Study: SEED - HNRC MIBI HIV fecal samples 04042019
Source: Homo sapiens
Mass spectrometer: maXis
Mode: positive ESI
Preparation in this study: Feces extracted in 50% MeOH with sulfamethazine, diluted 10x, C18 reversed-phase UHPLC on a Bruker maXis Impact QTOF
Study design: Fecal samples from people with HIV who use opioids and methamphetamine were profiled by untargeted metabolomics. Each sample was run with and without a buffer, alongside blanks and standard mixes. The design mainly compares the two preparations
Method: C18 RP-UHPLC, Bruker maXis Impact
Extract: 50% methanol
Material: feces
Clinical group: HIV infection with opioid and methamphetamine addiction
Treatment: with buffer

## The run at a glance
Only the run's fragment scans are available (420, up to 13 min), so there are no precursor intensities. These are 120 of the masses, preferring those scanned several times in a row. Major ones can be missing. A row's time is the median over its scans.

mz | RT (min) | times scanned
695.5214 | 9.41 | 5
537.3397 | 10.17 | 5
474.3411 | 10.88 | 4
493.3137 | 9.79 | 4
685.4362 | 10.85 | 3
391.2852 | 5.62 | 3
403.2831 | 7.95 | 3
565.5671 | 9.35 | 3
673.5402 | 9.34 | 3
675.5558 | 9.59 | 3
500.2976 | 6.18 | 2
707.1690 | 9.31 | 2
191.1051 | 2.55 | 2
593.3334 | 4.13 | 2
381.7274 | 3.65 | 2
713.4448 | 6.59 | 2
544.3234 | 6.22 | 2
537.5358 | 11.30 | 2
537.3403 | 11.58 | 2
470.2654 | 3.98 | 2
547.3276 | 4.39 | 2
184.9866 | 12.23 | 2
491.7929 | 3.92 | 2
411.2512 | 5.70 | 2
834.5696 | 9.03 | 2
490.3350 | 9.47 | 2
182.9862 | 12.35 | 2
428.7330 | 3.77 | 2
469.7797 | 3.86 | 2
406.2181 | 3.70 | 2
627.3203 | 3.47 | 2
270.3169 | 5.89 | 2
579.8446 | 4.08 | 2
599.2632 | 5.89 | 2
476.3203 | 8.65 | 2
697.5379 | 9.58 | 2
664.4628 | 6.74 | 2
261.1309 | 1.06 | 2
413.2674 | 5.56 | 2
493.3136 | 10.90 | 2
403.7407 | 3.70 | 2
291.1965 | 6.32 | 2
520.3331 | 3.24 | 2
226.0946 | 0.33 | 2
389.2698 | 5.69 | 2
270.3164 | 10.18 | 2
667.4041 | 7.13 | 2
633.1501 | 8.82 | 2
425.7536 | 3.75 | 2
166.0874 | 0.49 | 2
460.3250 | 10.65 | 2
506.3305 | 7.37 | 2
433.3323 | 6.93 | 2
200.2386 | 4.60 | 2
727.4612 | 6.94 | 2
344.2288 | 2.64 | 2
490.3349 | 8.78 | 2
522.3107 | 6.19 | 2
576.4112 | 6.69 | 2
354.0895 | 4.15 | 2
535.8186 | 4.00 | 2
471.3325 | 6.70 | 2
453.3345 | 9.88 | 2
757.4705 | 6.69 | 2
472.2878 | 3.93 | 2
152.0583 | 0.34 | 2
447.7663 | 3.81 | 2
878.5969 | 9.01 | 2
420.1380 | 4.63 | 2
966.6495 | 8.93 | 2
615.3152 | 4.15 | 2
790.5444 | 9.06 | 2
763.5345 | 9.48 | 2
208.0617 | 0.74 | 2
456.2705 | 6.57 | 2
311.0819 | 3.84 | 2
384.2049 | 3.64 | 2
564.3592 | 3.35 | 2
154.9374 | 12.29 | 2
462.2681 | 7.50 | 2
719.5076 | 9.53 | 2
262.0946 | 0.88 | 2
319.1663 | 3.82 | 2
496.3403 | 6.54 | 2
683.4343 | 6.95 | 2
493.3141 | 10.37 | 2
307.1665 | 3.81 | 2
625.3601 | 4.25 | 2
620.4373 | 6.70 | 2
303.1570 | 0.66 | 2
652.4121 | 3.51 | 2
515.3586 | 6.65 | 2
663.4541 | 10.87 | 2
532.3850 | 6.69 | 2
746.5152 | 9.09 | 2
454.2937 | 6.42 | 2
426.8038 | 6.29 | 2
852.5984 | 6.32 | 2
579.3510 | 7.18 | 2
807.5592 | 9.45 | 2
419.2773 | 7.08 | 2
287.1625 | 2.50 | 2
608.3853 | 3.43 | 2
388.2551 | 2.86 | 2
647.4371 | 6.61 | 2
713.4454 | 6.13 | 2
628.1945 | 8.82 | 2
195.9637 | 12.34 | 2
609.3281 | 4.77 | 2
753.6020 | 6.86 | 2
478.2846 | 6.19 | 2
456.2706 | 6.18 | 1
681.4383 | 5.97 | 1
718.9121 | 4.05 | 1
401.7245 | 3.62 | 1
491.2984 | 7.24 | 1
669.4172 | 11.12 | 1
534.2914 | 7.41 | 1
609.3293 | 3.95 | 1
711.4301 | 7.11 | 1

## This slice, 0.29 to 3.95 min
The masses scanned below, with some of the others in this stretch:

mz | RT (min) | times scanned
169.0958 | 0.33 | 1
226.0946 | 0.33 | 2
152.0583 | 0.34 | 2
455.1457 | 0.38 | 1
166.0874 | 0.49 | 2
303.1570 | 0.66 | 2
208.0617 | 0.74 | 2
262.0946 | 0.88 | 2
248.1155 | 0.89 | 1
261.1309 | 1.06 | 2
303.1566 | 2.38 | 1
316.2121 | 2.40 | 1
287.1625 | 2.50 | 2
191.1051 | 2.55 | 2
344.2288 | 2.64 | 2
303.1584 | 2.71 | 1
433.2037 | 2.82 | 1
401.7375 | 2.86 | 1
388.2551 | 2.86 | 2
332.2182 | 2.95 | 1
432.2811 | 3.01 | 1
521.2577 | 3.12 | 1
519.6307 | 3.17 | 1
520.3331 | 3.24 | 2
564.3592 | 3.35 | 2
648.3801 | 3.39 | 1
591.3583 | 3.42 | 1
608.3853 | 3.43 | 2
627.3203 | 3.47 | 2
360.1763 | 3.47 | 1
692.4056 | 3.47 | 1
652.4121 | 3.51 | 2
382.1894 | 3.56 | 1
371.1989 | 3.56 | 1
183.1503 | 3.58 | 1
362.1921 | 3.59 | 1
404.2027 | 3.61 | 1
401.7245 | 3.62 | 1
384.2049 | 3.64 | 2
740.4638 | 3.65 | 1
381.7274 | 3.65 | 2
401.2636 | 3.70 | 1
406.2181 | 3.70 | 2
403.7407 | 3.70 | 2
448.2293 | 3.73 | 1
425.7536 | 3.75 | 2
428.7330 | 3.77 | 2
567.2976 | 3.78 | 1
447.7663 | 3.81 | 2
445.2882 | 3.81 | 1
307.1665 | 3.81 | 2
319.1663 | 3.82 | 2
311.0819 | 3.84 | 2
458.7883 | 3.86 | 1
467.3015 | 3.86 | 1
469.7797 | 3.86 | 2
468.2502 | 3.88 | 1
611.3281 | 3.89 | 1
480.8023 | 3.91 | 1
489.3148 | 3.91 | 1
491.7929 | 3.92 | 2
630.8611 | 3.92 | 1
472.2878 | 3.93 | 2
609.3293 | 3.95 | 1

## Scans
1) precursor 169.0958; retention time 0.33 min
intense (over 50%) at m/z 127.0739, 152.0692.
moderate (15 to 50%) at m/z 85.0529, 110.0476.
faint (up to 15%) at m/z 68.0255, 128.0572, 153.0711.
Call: [M+H]+ of C4H8N8; best candidate, uncertain: 2-(4,6-diamino-1,3,5-triazin-2-yl)guanidine, NC(N)=Nc1nc(N)nc(N)n1.
Chance of each structure for C4H8N8 [M+H]+:
2-(4,6-diamino-1,3,5-triazin-2-yl)guanidine, NC(N)=Nc1nc(N)nc(N)n1 0.67
not listed 0.33

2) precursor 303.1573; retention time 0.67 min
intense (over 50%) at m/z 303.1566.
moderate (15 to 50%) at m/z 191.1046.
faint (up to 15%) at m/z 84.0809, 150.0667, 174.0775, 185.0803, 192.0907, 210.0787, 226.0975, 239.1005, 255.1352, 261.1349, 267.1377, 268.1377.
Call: Mass differences fit 2 H2O to 267.1377. Fragments with one fitting formula: 84.0809 C5H10N+.

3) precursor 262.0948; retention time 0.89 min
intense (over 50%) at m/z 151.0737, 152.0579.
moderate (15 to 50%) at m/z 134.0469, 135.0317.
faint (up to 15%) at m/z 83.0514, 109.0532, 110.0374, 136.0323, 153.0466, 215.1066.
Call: C11H12N5O3+; most likely C11H11N5O3 as [M+H]+. No structure assigned.
Peaks:
m/z 152.0579 C5H6N5O+
m/z 135.0317 C5H3N4O+
m/z 134.0469 C5H4N5+

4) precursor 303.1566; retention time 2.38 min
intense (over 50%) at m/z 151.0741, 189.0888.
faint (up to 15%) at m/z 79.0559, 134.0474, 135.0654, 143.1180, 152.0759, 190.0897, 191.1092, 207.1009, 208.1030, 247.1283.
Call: C14H19N6O2+; most likely C14H18N6O2 as [M+H]+. No structure assigned. Likely class: Nucleoside and nucleotide analogues.
Peaks:
m/z 207.1009 C8H11N6O+ (C6H8O lost)
m/z 189.0888 C8H9N6+
m/z 134.0474 C5H4N5+
m/z 79.0559 C6H7+

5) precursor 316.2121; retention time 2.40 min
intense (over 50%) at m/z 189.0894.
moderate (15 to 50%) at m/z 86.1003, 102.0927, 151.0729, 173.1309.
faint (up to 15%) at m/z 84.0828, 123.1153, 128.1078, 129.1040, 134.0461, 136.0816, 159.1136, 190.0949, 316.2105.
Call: Ion formula C16H30NO5+; adduct and structure open. This scan alone may not settle the call. Much of the strong signal is not assigned to this ion.

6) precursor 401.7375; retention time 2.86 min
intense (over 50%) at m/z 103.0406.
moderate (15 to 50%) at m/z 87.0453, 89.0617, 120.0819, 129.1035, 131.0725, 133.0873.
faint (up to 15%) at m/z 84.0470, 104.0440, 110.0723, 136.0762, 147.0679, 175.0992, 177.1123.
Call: Fragments with one fitting formula: 120.0819 C8H10N+, 103.0406 C4H7O3+, 87.0453 C4H7O2+.

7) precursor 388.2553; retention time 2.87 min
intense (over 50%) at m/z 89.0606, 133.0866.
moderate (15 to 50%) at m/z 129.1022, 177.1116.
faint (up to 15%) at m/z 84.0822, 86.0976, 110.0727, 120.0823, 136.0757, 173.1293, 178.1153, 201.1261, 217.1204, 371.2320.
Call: Likely Octaethylene glycol, OCCOCCOCCOCCOCCOCCOCCOCCO (C16H34O9, [M+NH4]+). Likely class: Organooxygen compounds. This scan alone may not settle the call.
Peaks:
m/z 371.2320 C16H35O9+ (NH3 lost)
m/z 133.0866 C6H13O3+ (piece *CCOCCOCCO)
m/z 89.0606 C4H9O2+ (piece *CCOCCO)
Chance of each structure for C16H34O9 [M+NH4]+:
Octaethylene glycol, OCCOCCOCCOCCOCCOCCOCCOCCO 0.82
not listed 0.18

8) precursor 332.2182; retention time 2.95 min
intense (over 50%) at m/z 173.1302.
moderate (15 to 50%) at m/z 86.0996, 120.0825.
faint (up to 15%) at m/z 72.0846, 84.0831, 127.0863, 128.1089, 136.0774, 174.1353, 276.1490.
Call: C15H30N3O5+; most likely C15H29N3O5 as [M+H]+. No structure assigned.
Peaks:
m/z 173.1302 C8H17N2O2+
m/z 136.0774 C8H10NO+
m/z 128.1089 C7H14NO+
m/z 120.0825 C8H10N+
Chance of each structure for C15H29N3O5 [M+H]+:
Ser-Ile-Ile, CCC(C)C(NC(=O)C(NC(=O)C(N)CO)C(C)CC)C(=O)O 0.16
Ser-Ile-Leu, CCC(C)C(NC(=O)C(N)CO)C(=O)NC(CC(C)C)C(=O)O 0.10
Ser-Leu-Leu, CC(C)CC(NC(=O)C(CC(C)C)NC(=O)C(N)CO)C(=O)O 0.04
Ser-Leu-Ile, CCC(C)C(NC(=O)C(CC(C)C)NC(=O)C(N)CO)C(=O)O 0.04
not listed 0.66

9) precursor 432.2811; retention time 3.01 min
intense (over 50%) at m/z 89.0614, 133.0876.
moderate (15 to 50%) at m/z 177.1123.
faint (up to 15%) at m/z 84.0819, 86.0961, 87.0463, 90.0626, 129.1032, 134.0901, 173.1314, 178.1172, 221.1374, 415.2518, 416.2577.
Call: [M+NH4]+ of C18H38O10; best candidate, uncertain: Nonaethylene glycol, OCCOCCOCCOCCOCCOCCOCCOCCOCCO. This ion alone may not settle the call.
Peaks:
m/z 133.0876 C6H13O3+
m/z 89.0614 C4H9O2+

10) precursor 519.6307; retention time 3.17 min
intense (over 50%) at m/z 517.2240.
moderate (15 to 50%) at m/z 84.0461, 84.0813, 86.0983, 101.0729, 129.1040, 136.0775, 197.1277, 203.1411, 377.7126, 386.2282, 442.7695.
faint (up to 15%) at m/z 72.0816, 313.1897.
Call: Fragments with one fitting formula: 136.0775 C8H10NO+, 129.1040 C6H13N2O+, 84.0813 C5H10N+, 84.0461 C4H6NO+, 72.0816 C4H10N+.

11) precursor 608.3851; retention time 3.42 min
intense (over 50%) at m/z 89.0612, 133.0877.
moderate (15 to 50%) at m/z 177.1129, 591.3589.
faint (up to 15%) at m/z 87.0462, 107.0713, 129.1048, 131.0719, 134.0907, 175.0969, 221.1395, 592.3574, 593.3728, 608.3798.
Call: C26H54O14, [M+NH4]+: HO-PEG13-OH or an isomer (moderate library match). OCCOCCOCCOCCOCCOCCOCCOCCOCCOCCOCCOCCOCCO.
Peaks:
m/z 592.3574 C25H54NO14+ (CH4 lost)
m/z 221.1395 C10H21O5+
m/z 177.1129 C8H17O4+
m/z 133.0877 C6H13O3+
m/z 89.0612 C4H9O2+

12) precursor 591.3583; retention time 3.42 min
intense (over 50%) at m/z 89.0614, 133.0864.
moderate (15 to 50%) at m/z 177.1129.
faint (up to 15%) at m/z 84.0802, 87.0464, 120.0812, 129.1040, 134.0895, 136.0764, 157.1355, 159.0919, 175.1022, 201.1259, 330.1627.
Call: Appears at about the same time as scan 11, and the two masses fit one molecule, C26H54O14, as [M+NH4]+ there and [M+H]+ here. From this scan alone: Fragments with one fitting formula: 157.1355 C8H17N2O+, 129.1040 C6H13N2O+, 120.0812 C8H10N+, 89.0614 C4H9O2+. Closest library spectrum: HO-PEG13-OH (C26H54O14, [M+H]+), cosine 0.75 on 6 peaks; too weak to name it.

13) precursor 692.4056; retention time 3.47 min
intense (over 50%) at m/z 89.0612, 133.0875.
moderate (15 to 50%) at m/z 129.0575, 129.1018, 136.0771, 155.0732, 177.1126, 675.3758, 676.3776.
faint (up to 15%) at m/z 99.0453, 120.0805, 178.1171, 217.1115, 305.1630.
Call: Best ion formula, uncertain: C30H62NO16+. This scan alone may not settle the call.
Peaks:
m/z 676.3776 C29H58NO16+ (CH4 lost)
m/z 305.1630 C14H25O7+
m/z 217.1115 C13H15NO2+•
m/z 177.1126 C8H17O4+
m/z 155.0732 C11H9N+•
m/z 133.0875 C6H13O3+
m/z 99.0453 C5H7O2+
m/z 89.0612 C4H9O2+

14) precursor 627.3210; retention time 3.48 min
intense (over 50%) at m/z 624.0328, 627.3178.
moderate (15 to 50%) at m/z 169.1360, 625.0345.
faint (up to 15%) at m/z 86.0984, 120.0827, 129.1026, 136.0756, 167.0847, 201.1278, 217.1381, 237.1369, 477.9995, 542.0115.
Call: Fragments with one fitting formula: 169.1360 C9H17N2O+, 120.0827 C8H10N+.

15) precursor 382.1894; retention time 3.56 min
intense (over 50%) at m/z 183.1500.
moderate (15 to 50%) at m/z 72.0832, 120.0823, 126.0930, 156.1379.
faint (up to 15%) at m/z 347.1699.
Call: Fragments with one fitting formula: 126.0930 C7H12NO+, 120.0823 C8H10N+.

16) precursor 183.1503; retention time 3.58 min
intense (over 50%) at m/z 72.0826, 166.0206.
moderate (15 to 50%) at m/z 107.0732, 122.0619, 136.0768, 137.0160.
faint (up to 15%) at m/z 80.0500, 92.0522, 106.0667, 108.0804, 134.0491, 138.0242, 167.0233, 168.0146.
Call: Fragments with one fitting formula: 80.0500 C5H6N+.

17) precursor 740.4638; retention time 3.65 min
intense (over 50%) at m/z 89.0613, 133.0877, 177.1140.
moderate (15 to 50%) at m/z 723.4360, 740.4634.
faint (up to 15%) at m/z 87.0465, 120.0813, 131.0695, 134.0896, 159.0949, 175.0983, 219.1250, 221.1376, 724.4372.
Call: [M+NH4]+ of C32H66O17; best candidate, uncertain: HO-PEG16-OH, OCCOCCOCCOCCOCCOCCOCCOCCOCCOCCOCCOCCOCCOCCOCCOCCO.
Peaks:
m/z 740.4634 C32H70NO17+ precursor
m/z 219.1250 C10H19O5+
m/z 177.1140 C8H17O4+
m/z 175.0983 C8H15O4+
m/z 133.0877 C6H13O3+
m/z 89.0613 C4H9O2+
Chance of each structure for C32H66O17 [M+NH4]+:
HO-PEG16-OH, OCCOCCOCCOCCOCCOCCOCCOCCOCCOCCOCCOCCOCCOCCOCCOCCO 0.67
not listed 0.33

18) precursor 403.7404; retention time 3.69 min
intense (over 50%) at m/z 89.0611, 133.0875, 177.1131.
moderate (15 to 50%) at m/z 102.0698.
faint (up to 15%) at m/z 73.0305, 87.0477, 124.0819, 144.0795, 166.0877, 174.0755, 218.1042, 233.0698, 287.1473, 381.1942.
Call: Fragments with one fitting formula: 133.0875 C6H13O3+, 89.0611 C4H9O2+.

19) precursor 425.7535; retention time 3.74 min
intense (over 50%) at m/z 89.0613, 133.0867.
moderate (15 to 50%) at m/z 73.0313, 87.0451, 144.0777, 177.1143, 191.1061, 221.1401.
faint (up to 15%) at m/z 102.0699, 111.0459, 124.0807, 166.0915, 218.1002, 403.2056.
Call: Fragments with one fitting formula: 111.0459 C6H7O2+, 89.0613 C4H9O2+, 87.0451 C4H7O2+.

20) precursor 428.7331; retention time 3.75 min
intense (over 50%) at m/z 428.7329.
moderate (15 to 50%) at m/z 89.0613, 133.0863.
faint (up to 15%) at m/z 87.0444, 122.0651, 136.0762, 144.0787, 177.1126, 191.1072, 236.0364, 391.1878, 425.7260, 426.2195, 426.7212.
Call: Fragments with one fitting formula: 89.0613 C4H9O2+, 87.0444 C4H7O2+.

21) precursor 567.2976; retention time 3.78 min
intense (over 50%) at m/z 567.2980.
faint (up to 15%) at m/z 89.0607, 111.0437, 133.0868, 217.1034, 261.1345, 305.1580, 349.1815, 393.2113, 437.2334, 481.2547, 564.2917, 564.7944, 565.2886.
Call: Fragments with one fitting formula: 89.0607 C4H9O2+.

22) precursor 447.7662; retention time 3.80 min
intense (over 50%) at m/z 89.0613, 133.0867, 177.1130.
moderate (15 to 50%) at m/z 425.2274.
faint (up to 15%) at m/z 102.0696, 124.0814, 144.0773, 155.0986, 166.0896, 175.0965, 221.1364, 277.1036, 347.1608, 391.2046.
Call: Fragments with one fitting formula: 144.0773 C5H10N3O2+, 89.0613 C4H9O2+.

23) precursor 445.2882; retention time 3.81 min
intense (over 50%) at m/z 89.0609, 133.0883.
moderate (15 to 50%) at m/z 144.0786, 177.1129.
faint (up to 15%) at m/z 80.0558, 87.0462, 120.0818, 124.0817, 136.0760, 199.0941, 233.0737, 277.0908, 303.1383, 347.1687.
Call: Fragments with one fitting formula: 120.0818 C8H10N+, 89.0609 C4H9O2+.

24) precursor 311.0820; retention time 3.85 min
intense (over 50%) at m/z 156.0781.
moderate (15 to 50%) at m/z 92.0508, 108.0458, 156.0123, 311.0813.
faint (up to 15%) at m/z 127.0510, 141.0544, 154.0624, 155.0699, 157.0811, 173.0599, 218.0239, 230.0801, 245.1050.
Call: Likely Sulfadimethoxine, COc1cc(NS(=O)(=O)c2ccc(N)cc2)nc(OC)n1 (C12H14N4O4S, [M+H]+).
Peaks:
m/z 311.0813 C12H15N4O4S+ precursor
m/z 245.1050 C12H13N4O2+ (H2O2S lost)
m/z 218.0239 C6H8N3O4S+ (piece *S(=O)(=O)Nc1cc(OC)nc(OC)n1)
m/z 156.0781 C6H10N3O2+ (piece *Nc1cc(OC)nc(OC)n1)
m/z 156.0123 C6H6NO2S+ (piece *S(=O)(=O)c1ccc(N)cc1)
m/z 154.0624 C6H8N3O2+ (piece *Nc1cc(OC)nc(OC)n1)
m/z 127.0510 C5H7N2O2+
m/z 108.0458 C6H6NO+
m/z 92.0508 C6H6N+ (piece *c1ccc(N)cc1)
Chance of each structure for C12H14N4O4S [M+H]+:
Sulfadimethoxine, COc1cc(NS(=O)(=O)c2ccc(N)cc2)nc(OC)n1 0.79
sulphamoprine, COc1cc(OC)nc(NS(=O)(=O)c2ccc(N)cc2)n1 0.09
Sulfadoxine, COc1ncnc(NS(=O)(=O)c2ccc(N)cc2)c1OC 0.05
not listed 0.07

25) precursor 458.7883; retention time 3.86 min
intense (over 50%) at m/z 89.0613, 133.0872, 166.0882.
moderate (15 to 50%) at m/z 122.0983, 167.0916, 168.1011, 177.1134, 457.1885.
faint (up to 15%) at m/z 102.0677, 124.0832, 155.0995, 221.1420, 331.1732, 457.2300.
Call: Fragments with one fitting formula: 122.0983 C8H12N+, 89.0613 C4H9O2+.

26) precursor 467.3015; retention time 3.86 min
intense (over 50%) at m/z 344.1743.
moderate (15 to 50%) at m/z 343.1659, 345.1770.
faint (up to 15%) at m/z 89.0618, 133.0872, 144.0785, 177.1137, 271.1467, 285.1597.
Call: Best ion formula, uncertain: C27H39N4O3+. This scan alone may not settle the call.

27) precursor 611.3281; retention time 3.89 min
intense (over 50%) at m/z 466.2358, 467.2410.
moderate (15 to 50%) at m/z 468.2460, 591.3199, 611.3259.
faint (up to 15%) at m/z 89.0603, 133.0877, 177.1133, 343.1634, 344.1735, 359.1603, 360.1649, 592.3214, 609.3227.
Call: Fragments with one fitting formula: 133.0877 C6H13O3+, 89.0603 C4H9O2+.

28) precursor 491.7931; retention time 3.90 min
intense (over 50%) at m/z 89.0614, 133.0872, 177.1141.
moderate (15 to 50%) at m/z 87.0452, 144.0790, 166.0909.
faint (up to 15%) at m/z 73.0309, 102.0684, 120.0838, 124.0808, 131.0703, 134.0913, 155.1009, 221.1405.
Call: Fragments with one fitting formula: 89.0614 C4H9O2+, 87.0452 C4H7O2+.

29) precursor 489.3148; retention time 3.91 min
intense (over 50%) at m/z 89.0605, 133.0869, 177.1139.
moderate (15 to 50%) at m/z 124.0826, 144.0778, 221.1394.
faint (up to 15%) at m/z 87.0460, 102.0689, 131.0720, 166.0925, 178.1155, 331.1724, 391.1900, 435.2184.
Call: Fragments with one fitting formula: 131.0720 C6H11O3+, 89.0605 C4H9O2+.

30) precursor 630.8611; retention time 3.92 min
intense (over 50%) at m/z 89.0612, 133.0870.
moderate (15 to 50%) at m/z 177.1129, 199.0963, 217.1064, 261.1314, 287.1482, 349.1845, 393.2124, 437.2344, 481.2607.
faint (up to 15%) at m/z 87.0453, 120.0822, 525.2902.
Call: Fragments with one fitting formula: 120.0822 C8H10N+, 89.0612 C4H9O2+, 87.0453 C4H7O2+.

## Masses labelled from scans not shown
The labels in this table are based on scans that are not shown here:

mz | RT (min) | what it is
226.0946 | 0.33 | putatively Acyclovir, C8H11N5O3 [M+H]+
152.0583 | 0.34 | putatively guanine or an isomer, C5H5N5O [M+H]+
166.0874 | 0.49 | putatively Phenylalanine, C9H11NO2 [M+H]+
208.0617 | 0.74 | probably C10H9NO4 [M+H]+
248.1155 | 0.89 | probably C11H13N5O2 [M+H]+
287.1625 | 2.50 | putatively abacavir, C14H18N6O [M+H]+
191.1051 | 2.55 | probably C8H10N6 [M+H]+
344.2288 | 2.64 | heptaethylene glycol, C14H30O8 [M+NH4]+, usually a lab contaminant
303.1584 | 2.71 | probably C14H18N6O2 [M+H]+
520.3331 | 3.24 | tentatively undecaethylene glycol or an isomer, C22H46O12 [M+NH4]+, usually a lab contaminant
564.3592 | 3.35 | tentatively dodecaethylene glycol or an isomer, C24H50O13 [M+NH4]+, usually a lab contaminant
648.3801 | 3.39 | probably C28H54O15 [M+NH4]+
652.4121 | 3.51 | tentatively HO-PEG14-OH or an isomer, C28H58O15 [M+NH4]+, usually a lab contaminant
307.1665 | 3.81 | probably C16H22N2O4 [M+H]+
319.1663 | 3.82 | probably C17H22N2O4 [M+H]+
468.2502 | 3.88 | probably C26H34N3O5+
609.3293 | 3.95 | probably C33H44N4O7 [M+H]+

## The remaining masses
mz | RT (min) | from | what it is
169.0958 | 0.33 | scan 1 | tentatively 2-(4,6-diamino-1,3,5-triazin-2-yl)guanidine, C4H8N8 [M+H]+
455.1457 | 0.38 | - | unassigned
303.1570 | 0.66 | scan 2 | unassigned
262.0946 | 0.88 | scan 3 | probably C11H11N5O3 [M+H]+
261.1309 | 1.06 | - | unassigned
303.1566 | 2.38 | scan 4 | probably C14H18N6O2 [M+H]+
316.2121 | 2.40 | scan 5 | probably C16H30NO5+ (the spectrum may be mixed)
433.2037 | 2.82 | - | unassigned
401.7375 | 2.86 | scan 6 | unassigned
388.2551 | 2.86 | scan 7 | likely Octaethylene glycol, C16H34O9 [M+NH4]+, usually a lab contaminant
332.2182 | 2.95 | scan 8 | probably C15H29N3O5 [M+H]+
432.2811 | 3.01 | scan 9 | tentatively Nonaethylene glycol, C18H38O10 [M+NH4]+, usually a lab contaminant
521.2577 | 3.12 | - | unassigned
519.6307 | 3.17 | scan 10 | unassigned
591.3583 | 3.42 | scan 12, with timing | probably [M+H]+ of the molecule that gives 608.3853 (tentatively HO-PEG13-OH or an isomer), usually a lab contaminant
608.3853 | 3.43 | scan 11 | tentatively HO-PEG13-OH or an isomer, C26H54O14 [M+NH4]+, usually a lab contaminant
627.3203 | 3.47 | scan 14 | unassigned
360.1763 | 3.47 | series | probably an ethoxylated polymer, one of a series 44.026 Da apart in neutral mass
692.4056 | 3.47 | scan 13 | tentatively C30H62NO16+
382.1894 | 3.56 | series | probably an ethoxylated polymer, one of a series 44.026 Da apart in neutral mass
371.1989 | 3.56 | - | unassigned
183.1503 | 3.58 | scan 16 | unassigned
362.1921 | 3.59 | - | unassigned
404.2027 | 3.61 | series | probably an ethoxylated polymer, one of a series 44.026 Da apart in neutral mass
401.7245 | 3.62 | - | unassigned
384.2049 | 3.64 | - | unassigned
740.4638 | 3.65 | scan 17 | tentatively HO-PEG16-OH, C32H66O17 [M+NH4]+, usually a lab contaminant
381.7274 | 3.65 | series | probably an ethoxylated polymer, one of a series 44.026 Da apart in neutral mass
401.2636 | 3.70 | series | probably an ethoxylated polymer, one of a series 44.026 Da apart in neutral mass
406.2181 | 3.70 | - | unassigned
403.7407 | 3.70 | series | probably an ethoxylated polymer, one of a series 44.026 Da apart in neutral mass
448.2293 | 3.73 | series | probably an ethoxylated polymer, one of a series 44.026 Da apart in neutral mass
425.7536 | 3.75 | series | probably an ethoxylated polymer, one of a series 44.026 Da apart in neutral mass
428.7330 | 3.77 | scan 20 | unassigned
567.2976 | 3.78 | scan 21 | unassigned
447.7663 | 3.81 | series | probably an ethoxylated polymer, one of a series 44.026 Da apart in neutral mass
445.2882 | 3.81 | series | probably an ethoxylated polymer, one of a series 44.026 Da apart in neutral mass
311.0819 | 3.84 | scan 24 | likely Sulfadimethoxine, C12H14N4O4S [M+H]+, often an added standard
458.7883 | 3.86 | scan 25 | unassigned
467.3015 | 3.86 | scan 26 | tentatively C27H39N4O3+
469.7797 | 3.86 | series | probably an ethoxylated polymer, one of a series 44.026 Da apart in neutral mass
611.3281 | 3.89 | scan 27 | unassigned
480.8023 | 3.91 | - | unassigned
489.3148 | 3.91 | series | probably an ethoxylated polymer, one of a series 44.026 Da apart in neutral mass
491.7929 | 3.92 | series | probably an ethoxylated polymer, one of a series 44.026 Da apart in neutral mass
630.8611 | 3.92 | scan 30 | unassigned
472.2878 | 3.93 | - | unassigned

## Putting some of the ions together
- At 3.43 min, 2 masses probably come from one molecule, tentatively HO-PEG13-OH or an isomer (C26H54O14), usually a lab contaminant: 608.3853 [M+NH4]+ and 591.3583 [M+H]+.